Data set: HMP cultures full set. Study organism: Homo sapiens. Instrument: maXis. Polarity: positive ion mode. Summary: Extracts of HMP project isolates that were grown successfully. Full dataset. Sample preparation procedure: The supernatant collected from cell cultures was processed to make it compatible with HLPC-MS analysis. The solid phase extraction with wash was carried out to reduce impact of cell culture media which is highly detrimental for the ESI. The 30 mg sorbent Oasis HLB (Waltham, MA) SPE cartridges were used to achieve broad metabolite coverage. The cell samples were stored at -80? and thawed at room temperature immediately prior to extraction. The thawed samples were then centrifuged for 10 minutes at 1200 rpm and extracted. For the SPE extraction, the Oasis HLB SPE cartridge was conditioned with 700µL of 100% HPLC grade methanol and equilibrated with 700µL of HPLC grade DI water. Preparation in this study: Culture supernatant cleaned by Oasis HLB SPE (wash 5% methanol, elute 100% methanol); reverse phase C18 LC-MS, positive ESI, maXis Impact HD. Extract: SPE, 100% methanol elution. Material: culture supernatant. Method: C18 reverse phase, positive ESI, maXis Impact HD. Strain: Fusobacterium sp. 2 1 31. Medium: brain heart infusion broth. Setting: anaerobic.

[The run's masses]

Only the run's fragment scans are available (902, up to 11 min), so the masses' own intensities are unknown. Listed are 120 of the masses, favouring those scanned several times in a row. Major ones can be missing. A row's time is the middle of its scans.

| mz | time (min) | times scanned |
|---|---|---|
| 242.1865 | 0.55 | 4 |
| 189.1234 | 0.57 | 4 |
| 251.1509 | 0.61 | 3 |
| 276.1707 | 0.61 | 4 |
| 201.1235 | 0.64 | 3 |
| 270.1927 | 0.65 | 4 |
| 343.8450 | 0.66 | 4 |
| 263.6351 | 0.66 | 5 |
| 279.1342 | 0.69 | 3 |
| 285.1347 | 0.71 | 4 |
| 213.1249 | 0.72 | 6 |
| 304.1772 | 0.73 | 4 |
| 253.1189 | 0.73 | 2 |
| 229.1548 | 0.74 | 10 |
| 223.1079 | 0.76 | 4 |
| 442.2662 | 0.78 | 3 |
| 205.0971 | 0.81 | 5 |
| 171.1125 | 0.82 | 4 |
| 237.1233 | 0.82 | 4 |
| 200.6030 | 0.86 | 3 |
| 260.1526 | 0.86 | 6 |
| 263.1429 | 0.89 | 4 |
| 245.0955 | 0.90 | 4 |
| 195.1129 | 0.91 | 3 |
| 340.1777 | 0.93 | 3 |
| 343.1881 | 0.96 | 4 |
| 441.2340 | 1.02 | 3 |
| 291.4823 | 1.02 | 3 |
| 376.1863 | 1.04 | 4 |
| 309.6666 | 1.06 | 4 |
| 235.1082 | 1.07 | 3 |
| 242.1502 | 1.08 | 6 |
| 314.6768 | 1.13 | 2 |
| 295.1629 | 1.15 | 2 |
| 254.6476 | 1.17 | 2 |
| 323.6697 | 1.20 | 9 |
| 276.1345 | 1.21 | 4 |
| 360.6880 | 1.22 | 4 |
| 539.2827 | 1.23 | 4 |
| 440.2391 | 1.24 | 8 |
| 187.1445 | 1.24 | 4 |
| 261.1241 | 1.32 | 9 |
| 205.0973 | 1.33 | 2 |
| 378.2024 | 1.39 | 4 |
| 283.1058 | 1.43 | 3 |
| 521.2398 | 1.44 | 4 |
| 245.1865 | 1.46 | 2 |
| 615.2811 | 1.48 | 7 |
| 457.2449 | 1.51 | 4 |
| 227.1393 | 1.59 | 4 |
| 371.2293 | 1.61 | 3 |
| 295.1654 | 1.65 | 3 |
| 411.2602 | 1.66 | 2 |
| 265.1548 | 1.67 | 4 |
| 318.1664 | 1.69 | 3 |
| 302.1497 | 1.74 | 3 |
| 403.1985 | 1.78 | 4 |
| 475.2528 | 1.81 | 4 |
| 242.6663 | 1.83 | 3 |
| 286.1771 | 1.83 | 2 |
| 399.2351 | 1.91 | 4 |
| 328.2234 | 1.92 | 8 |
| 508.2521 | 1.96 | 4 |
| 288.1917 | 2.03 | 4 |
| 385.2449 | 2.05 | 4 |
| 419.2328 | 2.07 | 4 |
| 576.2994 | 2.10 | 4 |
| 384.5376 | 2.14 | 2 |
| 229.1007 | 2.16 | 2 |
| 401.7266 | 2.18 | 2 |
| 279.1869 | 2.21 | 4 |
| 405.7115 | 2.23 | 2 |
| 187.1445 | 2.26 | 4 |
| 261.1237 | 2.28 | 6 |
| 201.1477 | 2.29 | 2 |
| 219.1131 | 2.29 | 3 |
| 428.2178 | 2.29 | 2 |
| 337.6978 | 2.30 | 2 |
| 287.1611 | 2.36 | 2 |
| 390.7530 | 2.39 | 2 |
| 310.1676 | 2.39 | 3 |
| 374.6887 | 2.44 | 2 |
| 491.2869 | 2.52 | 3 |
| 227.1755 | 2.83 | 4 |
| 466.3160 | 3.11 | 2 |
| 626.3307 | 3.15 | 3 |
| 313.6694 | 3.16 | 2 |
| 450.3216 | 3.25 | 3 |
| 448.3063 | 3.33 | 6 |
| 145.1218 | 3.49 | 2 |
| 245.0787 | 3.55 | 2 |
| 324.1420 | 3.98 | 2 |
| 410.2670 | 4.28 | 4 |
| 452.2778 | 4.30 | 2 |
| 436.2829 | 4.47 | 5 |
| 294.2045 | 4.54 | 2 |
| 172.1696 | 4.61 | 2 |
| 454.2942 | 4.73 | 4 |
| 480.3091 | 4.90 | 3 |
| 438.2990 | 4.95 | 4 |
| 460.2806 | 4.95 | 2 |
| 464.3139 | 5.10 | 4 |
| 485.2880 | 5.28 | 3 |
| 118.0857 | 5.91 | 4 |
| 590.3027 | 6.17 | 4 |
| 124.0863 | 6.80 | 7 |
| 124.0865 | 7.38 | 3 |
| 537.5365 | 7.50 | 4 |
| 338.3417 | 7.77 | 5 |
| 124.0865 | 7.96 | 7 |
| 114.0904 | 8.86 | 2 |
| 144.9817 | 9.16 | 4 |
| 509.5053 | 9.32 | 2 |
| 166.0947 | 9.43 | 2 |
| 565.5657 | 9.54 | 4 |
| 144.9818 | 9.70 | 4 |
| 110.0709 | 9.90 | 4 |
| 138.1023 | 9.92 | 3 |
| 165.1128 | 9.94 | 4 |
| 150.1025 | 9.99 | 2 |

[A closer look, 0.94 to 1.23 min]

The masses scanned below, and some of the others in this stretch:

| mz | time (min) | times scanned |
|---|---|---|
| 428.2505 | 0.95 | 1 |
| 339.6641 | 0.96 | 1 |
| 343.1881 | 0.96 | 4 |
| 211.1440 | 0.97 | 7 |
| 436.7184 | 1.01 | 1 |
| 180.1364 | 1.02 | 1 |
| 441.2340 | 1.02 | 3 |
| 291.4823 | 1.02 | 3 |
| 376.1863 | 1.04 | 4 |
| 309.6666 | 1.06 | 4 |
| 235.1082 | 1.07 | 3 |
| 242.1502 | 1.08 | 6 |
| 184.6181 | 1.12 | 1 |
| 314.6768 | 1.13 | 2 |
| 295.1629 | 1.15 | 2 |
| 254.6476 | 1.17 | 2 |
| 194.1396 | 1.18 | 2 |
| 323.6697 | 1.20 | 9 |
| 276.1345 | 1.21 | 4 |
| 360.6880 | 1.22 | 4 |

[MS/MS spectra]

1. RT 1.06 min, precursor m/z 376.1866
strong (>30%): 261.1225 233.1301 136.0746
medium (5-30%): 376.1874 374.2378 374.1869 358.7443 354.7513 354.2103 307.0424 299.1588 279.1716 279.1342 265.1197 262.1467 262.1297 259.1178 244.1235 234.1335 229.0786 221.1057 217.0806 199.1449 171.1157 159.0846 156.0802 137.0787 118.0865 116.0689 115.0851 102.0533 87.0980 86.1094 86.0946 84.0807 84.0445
Best ion formula, uncertain: C19H26N3O5+.

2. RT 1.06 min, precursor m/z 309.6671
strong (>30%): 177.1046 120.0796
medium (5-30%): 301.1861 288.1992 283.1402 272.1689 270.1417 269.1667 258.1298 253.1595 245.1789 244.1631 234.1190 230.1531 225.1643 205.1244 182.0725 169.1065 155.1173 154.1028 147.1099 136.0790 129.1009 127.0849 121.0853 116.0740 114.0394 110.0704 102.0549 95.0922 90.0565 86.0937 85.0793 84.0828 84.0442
By mass alone: 102.0549 C4H8NO2+, 84.0442 C4H6NO+.

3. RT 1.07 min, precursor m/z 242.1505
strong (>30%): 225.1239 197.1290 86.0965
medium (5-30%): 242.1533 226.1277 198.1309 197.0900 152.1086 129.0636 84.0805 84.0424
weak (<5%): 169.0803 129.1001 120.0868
The ion is C11H20N3O3+. This scan alone may not settle the call.

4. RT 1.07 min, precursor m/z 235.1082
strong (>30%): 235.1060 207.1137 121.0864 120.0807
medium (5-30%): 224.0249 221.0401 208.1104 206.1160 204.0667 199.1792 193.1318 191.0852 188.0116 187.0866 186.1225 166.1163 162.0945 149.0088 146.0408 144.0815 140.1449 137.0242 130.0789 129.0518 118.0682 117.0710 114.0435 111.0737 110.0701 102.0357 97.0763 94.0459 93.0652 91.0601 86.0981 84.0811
The ion is C12H15N2O3+. This scan alone may not settle the call.

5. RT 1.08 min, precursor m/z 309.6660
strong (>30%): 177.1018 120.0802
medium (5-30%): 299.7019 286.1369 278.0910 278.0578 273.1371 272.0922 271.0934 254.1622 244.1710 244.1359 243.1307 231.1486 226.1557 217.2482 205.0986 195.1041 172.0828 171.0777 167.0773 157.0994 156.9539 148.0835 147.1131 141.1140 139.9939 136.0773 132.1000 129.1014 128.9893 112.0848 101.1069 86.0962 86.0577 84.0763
By mass alone: 101.1069 C5H13N2+, 86.0962 C5H12N+.

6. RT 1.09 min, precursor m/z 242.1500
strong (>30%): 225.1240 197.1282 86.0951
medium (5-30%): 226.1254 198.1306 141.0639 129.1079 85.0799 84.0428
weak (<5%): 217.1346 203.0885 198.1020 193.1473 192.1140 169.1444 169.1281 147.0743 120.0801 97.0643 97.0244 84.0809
The ion is C11H20N3O3+. This scan alone may not settle the call.

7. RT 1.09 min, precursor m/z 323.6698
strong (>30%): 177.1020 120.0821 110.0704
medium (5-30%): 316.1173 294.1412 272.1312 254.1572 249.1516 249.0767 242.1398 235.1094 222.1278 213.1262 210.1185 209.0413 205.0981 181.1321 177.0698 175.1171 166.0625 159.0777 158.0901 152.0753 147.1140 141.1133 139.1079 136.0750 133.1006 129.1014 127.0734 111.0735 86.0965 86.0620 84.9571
By mass alone: 110.0704 C5H8N3+, 86.0965 C5H12N+. Commonly read as 110.0704 (histidine immonium), though other structures fit.

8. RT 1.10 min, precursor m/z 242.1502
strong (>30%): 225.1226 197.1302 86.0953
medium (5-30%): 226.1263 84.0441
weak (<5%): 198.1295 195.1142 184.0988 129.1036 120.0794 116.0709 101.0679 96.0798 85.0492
Likely formula C11H19N3O3 ([M+H]+, ion C11H20N3O3+). This scan alone may not settle the call. Confidence 0.75.
Fragment ions:
  225.1226 C11H17N2O3+ loss of NH3
  116.0709 C5H10NO2+
  86.0953 C5H12N+
  84.0441 C4H6NO+

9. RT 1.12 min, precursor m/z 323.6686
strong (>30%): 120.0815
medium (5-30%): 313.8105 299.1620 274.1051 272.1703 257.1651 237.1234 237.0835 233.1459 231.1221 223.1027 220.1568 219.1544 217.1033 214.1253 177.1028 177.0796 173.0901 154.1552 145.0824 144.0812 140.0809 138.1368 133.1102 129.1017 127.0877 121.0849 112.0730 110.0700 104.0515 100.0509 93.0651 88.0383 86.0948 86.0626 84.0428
No confident match or formula.

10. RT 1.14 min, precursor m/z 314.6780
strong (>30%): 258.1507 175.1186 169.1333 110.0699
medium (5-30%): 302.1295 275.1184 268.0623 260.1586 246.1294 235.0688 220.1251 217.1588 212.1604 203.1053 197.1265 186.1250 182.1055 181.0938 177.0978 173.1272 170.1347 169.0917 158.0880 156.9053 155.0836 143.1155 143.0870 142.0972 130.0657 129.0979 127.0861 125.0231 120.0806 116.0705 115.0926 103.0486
Not annotated.

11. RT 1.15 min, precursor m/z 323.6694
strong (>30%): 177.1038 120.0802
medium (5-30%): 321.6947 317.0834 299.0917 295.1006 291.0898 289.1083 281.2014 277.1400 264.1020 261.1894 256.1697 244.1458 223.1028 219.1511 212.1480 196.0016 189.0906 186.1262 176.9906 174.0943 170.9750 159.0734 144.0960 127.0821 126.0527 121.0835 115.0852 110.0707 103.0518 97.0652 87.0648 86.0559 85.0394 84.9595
By mass alone: 110.0707 C5H8N3+, 85.0394 C3H5N2O+.

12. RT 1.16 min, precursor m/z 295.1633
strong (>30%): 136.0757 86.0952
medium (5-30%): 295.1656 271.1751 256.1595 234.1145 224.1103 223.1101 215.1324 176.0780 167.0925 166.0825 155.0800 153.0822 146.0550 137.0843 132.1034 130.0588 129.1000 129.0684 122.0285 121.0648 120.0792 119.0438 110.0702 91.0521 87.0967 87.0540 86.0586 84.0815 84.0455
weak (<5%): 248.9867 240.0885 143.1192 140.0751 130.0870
By mass alone: 136.0757 C8H10NO+, 121.0648 C8H9O+. Commonly read as 136.0757 (tyrosine immonium), though other structures fit.

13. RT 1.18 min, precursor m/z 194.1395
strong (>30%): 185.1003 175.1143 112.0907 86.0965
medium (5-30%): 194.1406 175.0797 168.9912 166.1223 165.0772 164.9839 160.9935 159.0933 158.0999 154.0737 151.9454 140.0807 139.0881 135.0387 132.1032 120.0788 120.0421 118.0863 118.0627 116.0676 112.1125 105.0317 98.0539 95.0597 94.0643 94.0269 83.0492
Best ion formula, uncertain: C8H20NO4+. This scan alone may not settle the call. Much of the strong signal is not assigned to this ion.

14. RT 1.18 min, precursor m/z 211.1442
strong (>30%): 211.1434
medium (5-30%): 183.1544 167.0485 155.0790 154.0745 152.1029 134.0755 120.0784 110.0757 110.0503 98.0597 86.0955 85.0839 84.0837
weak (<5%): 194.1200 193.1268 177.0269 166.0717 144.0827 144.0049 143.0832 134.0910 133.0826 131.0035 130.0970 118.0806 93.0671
Likely formula C11H18N2O2 ([M+H]+, ion C11H19N2O2+).

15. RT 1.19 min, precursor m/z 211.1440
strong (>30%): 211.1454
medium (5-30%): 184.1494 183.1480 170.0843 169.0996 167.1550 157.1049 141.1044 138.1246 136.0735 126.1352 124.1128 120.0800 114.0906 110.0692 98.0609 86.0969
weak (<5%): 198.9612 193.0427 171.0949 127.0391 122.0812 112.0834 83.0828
Mass differences fit CO to 183.1480. By mass alone: 114.0906 C6H12NO+.

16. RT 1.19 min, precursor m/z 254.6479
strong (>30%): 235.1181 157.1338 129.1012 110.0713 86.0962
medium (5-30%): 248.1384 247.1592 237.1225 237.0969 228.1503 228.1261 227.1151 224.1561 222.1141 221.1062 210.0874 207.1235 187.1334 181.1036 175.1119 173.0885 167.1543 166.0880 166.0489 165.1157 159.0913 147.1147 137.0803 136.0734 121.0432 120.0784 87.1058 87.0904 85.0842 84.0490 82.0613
Unassigned.

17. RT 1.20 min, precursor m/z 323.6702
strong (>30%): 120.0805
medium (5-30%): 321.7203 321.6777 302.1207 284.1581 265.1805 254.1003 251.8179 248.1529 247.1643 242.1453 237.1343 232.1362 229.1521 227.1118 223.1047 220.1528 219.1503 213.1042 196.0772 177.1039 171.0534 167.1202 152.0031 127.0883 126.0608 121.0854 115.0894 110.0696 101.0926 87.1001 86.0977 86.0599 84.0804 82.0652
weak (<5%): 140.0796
By mass alone: 86.0599 C4H8NO+, 84.0804 C5H10N+, 82.0652 C5H8N+. Commonly read as 84.0804 (lysine or pipecolate immonium), though other structures fit.

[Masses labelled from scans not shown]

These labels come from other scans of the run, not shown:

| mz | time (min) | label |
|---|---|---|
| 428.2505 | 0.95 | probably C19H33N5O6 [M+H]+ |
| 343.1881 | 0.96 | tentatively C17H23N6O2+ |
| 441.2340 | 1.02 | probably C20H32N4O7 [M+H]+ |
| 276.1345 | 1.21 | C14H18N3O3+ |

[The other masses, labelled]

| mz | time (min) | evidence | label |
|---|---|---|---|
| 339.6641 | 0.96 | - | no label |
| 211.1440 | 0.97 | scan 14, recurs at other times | probably C11H18N2O2 [M+H]+ (perhaps background, or a peak's tail) |
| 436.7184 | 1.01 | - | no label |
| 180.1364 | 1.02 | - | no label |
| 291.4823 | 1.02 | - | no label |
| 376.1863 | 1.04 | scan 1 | tentatively C19H26N3O5+ |
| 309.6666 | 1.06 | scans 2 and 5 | no label |
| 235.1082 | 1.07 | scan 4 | probably C12H15N2O3+ |
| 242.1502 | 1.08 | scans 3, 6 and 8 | probably C11H19N3O3 [M+H]+ |
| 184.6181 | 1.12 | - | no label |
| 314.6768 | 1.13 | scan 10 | no label |
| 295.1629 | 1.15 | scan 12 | no label |
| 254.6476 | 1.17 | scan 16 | no label |
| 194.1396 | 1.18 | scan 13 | tentatively C8H20NO4+ (the spectrum may be mixed) |
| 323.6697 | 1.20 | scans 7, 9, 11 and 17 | no label |
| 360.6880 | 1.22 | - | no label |